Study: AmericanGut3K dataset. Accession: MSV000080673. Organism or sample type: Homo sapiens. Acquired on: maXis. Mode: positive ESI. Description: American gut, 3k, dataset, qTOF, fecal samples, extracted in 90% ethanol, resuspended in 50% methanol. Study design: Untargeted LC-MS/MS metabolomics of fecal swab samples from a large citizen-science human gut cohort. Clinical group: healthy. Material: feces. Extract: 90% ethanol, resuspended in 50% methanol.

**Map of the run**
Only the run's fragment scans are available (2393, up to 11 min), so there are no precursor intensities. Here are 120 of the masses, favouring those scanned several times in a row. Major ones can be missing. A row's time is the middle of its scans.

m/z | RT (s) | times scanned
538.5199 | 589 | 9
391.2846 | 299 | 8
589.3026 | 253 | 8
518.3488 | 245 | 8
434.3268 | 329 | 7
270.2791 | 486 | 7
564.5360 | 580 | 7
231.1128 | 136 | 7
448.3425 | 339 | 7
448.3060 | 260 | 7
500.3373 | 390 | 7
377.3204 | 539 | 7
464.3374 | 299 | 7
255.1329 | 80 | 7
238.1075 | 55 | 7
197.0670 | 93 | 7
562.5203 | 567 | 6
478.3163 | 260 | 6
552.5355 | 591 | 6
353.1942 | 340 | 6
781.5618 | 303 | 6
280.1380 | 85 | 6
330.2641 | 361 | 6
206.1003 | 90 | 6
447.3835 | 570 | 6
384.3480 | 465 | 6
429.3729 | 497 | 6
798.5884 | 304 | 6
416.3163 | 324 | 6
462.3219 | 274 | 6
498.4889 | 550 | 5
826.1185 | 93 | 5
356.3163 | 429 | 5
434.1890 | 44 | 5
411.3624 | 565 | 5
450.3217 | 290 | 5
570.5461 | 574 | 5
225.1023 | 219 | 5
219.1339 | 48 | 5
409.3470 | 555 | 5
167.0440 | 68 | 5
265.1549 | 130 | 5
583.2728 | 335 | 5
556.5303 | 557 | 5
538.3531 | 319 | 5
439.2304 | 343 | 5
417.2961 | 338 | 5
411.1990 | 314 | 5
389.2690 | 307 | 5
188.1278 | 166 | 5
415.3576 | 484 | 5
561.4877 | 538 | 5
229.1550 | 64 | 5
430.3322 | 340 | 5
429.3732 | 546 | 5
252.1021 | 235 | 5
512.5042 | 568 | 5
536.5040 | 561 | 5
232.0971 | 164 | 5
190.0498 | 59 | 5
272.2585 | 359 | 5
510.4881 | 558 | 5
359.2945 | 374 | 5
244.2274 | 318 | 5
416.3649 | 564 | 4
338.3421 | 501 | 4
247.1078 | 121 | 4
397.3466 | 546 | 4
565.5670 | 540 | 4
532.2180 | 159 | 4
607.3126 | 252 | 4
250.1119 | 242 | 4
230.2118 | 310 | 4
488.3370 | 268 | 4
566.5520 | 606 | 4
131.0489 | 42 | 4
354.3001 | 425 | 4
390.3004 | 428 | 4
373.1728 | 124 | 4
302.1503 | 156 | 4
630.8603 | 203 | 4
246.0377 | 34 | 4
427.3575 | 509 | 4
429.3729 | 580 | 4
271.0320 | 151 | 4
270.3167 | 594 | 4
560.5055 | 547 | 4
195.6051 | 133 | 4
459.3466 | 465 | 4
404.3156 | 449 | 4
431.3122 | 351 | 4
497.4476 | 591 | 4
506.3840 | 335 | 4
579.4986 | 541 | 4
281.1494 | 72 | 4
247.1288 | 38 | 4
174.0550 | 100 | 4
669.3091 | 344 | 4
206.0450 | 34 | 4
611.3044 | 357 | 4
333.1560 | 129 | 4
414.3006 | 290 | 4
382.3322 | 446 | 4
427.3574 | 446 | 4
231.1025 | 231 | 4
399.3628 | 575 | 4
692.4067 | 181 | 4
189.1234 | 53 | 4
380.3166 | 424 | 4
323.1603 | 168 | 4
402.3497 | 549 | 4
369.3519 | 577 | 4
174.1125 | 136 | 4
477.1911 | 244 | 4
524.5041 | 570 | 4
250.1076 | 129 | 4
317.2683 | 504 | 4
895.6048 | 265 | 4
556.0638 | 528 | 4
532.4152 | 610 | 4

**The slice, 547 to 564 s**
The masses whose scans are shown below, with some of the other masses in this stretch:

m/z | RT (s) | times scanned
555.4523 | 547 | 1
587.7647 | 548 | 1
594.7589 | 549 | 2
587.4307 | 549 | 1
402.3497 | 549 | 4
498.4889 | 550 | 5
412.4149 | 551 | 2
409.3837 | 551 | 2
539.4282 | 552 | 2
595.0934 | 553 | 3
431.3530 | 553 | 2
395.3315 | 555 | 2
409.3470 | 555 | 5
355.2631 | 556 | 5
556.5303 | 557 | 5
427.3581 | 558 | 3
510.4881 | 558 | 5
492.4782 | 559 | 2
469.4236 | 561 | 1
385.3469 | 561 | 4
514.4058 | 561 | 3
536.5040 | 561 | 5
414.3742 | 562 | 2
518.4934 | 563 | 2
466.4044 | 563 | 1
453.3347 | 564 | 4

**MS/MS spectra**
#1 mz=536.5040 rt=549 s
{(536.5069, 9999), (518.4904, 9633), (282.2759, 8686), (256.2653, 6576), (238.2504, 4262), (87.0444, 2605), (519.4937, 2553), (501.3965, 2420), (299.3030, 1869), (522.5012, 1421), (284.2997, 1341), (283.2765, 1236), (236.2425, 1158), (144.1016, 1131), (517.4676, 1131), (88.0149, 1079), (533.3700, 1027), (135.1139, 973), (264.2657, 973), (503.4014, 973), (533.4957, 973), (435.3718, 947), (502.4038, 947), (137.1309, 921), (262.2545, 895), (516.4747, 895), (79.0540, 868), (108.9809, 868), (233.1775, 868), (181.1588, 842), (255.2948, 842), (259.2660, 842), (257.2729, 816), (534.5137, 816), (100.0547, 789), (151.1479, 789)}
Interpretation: Small ions: 151.1479 C11H19+, 144.1016 C7H14NO2+, 87.0444 C4H7O2+, 79.0540 C6H7+. Formula: undetermined. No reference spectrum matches.

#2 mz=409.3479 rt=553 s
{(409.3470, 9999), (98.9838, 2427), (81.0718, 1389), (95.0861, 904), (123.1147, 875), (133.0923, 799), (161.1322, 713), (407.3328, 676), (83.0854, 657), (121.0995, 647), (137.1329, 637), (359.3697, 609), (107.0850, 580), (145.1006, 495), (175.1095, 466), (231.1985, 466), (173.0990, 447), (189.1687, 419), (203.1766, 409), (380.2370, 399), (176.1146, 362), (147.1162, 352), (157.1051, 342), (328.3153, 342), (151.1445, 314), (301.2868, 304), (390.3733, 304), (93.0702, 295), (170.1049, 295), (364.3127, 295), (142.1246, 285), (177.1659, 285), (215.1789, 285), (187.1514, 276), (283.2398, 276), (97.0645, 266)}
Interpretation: Small ions: 161.1322 C12H17+, 147.1162 C11H15+, 145.1006 C11H13+, 107.0850 C8H11+, 97.0645 C6H9O+, 93.0702 C7H9+, 83.0854 C6H11+. Formula: undetermined. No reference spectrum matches.

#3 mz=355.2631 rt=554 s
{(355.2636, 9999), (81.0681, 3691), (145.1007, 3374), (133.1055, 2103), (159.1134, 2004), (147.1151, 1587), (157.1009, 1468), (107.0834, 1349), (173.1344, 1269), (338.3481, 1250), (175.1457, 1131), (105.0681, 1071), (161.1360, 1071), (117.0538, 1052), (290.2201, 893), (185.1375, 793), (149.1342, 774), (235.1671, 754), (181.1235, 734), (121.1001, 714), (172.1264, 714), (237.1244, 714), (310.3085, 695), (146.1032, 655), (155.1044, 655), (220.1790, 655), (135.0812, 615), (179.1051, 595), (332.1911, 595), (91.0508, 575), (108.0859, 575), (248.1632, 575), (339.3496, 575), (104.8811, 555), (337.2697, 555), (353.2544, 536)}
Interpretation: Best ion formula, uncertain: C24H35O2+.

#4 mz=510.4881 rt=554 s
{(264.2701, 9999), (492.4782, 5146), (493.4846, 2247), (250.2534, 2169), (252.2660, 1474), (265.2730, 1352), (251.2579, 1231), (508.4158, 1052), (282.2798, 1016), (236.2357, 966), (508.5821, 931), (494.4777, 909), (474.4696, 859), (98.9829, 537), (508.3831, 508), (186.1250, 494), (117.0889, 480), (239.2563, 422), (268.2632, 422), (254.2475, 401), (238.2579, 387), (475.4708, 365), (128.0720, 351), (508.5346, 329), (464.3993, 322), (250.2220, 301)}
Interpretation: Composition C32H64NO3+; not identified further. A better scan would help confirm this.

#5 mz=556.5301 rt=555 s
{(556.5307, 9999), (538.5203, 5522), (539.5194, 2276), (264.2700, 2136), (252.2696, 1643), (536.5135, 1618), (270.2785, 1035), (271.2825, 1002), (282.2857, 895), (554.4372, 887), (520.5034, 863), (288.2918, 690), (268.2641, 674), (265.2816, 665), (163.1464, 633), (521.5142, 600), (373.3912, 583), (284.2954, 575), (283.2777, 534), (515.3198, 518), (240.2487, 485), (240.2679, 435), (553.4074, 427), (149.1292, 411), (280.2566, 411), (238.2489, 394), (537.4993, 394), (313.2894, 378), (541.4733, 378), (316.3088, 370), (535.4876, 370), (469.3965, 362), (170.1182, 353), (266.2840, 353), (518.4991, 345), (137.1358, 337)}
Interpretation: Ion C34H70NO4+, likely [M+H]+ of C34H69NO4; structure open.

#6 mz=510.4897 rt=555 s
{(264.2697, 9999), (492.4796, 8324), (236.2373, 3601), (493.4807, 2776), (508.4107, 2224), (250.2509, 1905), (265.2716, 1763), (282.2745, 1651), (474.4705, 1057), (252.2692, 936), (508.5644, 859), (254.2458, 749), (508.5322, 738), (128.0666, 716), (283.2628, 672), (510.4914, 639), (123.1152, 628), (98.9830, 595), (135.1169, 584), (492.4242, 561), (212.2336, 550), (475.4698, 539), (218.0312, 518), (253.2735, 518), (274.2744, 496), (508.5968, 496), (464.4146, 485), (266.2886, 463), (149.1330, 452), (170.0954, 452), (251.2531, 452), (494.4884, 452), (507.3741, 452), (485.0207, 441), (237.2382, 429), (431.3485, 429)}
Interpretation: Composition C32H64NO3+; not identified further. A better scan would help confirm this.

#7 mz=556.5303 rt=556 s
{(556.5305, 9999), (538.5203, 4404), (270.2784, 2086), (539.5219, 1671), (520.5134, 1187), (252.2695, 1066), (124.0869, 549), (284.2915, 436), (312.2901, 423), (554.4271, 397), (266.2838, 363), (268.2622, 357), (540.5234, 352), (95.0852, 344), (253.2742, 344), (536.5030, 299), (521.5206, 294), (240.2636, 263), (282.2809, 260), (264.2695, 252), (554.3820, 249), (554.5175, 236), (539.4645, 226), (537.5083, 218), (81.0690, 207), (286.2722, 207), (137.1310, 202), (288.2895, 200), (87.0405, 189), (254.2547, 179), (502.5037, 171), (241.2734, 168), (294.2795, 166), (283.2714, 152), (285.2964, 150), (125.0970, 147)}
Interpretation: Composition C34H70NO4+; not identified further. A better scan would help confirm this.

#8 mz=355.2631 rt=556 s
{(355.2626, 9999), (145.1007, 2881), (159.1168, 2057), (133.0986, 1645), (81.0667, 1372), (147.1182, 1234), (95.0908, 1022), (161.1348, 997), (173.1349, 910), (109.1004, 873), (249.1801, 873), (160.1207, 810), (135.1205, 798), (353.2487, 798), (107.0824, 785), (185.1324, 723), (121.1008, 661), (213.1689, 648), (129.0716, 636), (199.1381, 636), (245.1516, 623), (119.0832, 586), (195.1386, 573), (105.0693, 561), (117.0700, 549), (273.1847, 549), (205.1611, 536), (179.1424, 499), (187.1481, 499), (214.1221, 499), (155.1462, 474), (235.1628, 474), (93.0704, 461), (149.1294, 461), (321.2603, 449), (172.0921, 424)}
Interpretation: Composition C24H35O2+; not identified further.

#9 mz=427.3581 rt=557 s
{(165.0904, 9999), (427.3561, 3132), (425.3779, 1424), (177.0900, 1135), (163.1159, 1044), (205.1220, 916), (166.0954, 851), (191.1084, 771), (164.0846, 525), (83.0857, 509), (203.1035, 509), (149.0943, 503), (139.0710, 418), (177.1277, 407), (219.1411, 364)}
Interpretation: Ion C29H47O2+, likely [M+H]+ of C29H46O2; structure open. A better scan would help confirm this.
Peak formulas, by exact mass:
- 83.0857 = C6H11+
- 165.0904 = C10H13O2+
- 177.0900 = C11H13O2+
- 177.1277 = C12H17O+
- 205.1220 = C13H17O2+
- 427.3561 = C29H47O2+ precursor
Candidates for C29H46O2 [M+H]+, with the chance of each:
- CC(C)=CCCC(C)=CCCC(C)CCCC1(C)CCc2c(C)c(O)c(C)c(C)c2O1: 0.28
- Cc1c(C)c2c(c(C)c1O)CCC(C)(CCCC(C)CC=CC(C)C=CCC(C)C)O2: 0.16
- C=CC(C(C)CCC=C(C)CCCC(C)C)C1(C)CCc2c(C)c(O)c(C)c(C)c2O1: 0.05
- none of these: 0.51

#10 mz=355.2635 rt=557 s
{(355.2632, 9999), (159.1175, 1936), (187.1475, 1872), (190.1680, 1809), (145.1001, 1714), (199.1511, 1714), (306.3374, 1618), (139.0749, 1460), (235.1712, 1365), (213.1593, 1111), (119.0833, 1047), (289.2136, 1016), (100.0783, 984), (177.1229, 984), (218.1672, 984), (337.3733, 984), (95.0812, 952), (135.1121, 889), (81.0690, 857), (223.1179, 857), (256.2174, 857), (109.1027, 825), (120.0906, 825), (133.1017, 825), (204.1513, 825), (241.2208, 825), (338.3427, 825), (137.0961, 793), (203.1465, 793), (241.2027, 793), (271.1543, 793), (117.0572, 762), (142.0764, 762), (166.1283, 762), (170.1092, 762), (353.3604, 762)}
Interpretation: Best ion formula, uncertain: C24H35O2+.

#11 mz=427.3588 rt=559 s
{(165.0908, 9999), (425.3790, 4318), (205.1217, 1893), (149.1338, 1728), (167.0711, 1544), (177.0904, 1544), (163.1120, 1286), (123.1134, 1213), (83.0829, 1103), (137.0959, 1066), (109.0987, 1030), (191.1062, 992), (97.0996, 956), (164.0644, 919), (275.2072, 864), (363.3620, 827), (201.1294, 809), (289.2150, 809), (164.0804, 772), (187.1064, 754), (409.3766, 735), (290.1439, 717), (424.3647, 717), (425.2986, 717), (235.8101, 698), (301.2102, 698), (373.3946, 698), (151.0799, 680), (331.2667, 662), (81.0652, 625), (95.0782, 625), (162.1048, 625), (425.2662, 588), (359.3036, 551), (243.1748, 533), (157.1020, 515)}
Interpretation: Ion C29H47O2+, likely [M+H]+ of C29H46O2; structure open. A better scan would help confirm this.
Peak formulas, by exact mass:
- 137.0959 = C9H13O+
- 163.1120 = C11H15O+
- 165.0908 = C10H13O2+
- 177.0904 = C11H13O2+
- 191.1062 = C12H15O2+
- 205.1217 = C13H17O2+
- 243.1748 = C17H23O+
- 289.2150 = C19H29O2+
Candidates for C29H46O2 [M+H]+, with the chance of each:
- CC(C)=CCCC(C)=CCCC(C)CCCC1(C)CCc2c(C)c(O)c(C)c(C)c2O1: 0.25
- Cc1c(C)c2c(c(C)c1O)CCC(C)(CCCC(C)CC=CC(C)C=CCC(C)C)O2: 0.14
- C=CC(C(C)CCC=C(C)CCCC(C)C)C1(C)CCc2c(C)c(O)c(C)c(C)c2O1: 0.05
- none of these: 0.56

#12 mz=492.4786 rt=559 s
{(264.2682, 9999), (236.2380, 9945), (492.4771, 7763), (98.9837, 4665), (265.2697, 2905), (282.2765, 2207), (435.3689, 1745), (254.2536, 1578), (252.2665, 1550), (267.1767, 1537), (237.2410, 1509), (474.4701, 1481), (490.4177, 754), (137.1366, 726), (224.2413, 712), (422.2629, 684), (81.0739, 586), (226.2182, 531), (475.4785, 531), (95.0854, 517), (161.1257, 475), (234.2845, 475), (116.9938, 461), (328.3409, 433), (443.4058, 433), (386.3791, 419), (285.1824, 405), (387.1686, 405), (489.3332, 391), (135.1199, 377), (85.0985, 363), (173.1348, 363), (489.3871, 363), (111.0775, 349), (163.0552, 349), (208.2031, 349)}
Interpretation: Composition C32H62NO2+; not identified further. A better scan would help confirm this.

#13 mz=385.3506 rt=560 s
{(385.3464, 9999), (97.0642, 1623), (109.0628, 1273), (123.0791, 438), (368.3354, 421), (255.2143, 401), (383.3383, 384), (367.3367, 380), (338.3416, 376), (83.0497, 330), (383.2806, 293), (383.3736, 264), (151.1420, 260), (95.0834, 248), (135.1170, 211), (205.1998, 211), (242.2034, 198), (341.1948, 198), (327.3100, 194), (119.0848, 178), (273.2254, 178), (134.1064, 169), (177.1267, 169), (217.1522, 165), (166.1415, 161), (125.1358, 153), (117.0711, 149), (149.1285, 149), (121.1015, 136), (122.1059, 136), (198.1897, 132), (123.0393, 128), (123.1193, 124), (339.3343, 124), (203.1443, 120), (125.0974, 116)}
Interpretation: Small ions: 149.1285 C6H17N2O2+, 135.1170 C10H15+, 119.0848 C9H11+, 97.0642 C6H9O+. Formula: undetermined. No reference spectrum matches.

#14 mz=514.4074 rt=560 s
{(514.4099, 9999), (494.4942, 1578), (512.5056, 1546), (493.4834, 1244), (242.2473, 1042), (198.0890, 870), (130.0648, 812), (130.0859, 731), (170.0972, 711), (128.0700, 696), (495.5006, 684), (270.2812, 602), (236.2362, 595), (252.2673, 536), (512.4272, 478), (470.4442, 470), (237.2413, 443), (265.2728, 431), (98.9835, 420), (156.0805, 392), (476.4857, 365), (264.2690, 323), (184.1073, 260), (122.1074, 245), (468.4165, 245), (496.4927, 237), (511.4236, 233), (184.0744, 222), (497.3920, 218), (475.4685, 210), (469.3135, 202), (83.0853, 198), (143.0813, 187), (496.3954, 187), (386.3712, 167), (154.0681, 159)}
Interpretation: Precursor loses H2O to 496.3954. Small ions: 156.0805 C11H10N+, 143.0813 C6H11N2O2+, 130.0859 C6H12NO2+, 130.0648 C9H8N+, 128.0700 C6H10NO2+, 83.0853 C6H11+. Formula: undetermined. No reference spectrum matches.

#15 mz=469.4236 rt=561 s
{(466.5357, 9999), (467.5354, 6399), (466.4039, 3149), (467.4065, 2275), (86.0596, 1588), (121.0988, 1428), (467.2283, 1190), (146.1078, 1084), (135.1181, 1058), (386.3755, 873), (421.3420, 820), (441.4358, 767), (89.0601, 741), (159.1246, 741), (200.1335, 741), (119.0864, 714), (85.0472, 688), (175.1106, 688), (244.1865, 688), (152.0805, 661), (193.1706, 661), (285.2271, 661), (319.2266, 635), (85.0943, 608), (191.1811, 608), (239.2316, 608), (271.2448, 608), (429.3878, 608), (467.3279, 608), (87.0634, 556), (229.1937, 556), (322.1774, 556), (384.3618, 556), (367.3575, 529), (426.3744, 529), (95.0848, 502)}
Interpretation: Small ions: 95.0848 C7H11+, 86.0596 C4H8NO+. Formula: undetermined. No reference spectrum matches.

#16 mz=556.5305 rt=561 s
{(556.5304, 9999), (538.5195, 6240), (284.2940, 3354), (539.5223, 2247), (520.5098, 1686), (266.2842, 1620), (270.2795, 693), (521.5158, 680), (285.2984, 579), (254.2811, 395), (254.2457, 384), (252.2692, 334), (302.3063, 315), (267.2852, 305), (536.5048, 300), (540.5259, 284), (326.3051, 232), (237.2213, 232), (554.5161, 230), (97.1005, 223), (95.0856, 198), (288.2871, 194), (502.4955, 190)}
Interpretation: Probably Cer 34:0;O3, C34H69NO4, as [M+H]+.
Peak formulas, by exact mass:
- 266.2842 = C18H36N+
- 270.2795 = C17H36NO+
- 284.2940 = C18H38NO+
- 538.5195 = C34H68NO3+ (loss of H2O)
- 556.5304 = C34H70NO4+ precursor

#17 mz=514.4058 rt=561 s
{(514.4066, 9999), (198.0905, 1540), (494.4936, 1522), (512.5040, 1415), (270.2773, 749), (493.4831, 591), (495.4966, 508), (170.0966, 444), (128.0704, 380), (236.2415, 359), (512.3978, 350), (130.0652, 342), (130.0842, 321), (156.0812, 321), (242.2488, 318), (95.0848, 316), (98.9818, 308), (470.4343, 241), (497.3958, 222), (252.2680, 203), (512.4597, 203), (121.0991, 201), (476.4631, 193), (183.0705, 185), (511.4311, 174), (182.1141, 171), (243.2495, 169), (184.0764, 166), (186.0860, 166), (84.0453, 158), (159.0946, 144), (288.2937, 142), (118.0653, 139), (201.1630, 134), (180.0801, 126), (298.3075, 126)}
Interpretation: Small ions: 170.0966 C12H12N+, 130.0652 C9H8N+, 128.0704 C6H10NO2+, 118.0653 C8H8N+, 95.0848 C7H11+. Formula: undetermined. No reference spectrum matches.

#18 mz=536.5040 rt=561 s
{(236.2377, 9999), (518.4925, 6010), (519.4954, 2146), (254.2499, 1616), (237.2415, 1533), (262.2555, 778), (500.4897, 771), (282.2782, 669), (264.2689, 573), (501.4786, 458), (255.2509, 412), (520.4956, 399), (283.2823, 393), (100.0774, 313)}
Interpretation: Ion C34H66NO3+, likely [M+H]+ of C34H65NO3; structure open. Likely class: Sphingolipids. A better scan would help confirm this.
Peak formulas, by exact mass:
- 236.2377 = C16H30N+
- 264.2689 = C18H34N+
- 282.2782 = C18H36NO+
- 518.4925 = C34H64NO2+ (loss of H2O)

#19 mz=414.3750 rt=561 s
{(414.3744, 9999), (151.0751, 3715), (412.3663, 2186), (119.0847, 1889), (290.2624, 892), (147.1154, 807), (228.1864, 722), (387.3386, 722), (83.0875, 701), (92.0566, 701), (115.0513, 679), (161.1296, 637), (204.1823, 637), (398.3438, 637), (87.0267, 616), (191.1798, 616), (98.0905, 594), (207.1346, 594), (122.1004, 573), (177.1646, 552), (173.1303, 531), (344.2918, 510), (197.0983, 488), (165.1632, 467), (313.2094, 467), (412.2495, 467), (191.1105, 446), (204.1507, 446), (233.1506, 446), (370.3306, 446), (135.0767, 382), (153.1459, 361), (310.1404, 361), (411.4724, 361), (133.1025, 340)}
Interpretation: Small ions: 165.1632 C12H21+, 151.0751 C9H11O2+, 119.0847 C9H11+. Formula: undetermined. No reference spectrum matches.

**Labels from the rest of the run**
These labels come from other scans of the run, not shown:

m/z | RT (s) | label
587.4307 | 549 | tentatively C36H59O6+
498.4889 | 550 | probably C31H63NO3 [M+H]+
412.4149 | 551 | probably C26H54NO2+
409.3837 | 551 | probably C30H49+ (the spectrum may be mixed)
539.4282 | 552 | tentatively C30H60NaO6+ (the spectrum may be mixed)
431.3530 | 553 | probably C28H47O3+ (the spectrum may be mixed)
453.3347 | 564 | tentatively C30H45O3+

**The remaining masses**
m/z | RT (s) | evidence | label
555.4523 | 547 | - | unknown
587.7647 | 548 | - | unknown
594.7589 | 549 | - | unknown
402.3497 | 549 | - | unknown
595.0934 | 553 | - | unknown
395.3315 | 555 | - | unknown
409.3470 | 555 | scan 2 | unknown
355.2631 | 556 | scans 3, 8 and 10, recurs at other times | tentatively C24H35O2+ (perhaps background, or a peak's tail)
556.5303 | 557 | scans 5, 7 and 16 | likely Cer 34:0;O3, C34H69NO4 [M+H]+
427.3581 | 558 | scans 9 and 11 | probably C29H46O2 [M+H]+
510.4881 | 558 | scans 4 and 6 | probably C32H64NO3+
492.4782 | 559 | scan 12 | probably C32H62NO2+
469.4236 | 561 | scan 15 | unknown
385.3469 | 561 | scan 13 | unknown
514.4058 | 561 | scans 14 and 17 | unknown
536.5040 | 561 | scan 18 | probably C34H65NO3 [M+H]+
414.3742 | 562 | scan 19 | unknown
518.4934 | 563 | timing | probably [M+H-H2O]+ of the molecule that gives 536.5040 (C34H65NO3)
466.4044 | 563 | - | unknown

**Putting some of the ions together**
- At 561 s, 2 masses probably come from one molecule, C34H65NO3: 536.5040 [M+H]+ and 518.4934 [M+H-H2O]+.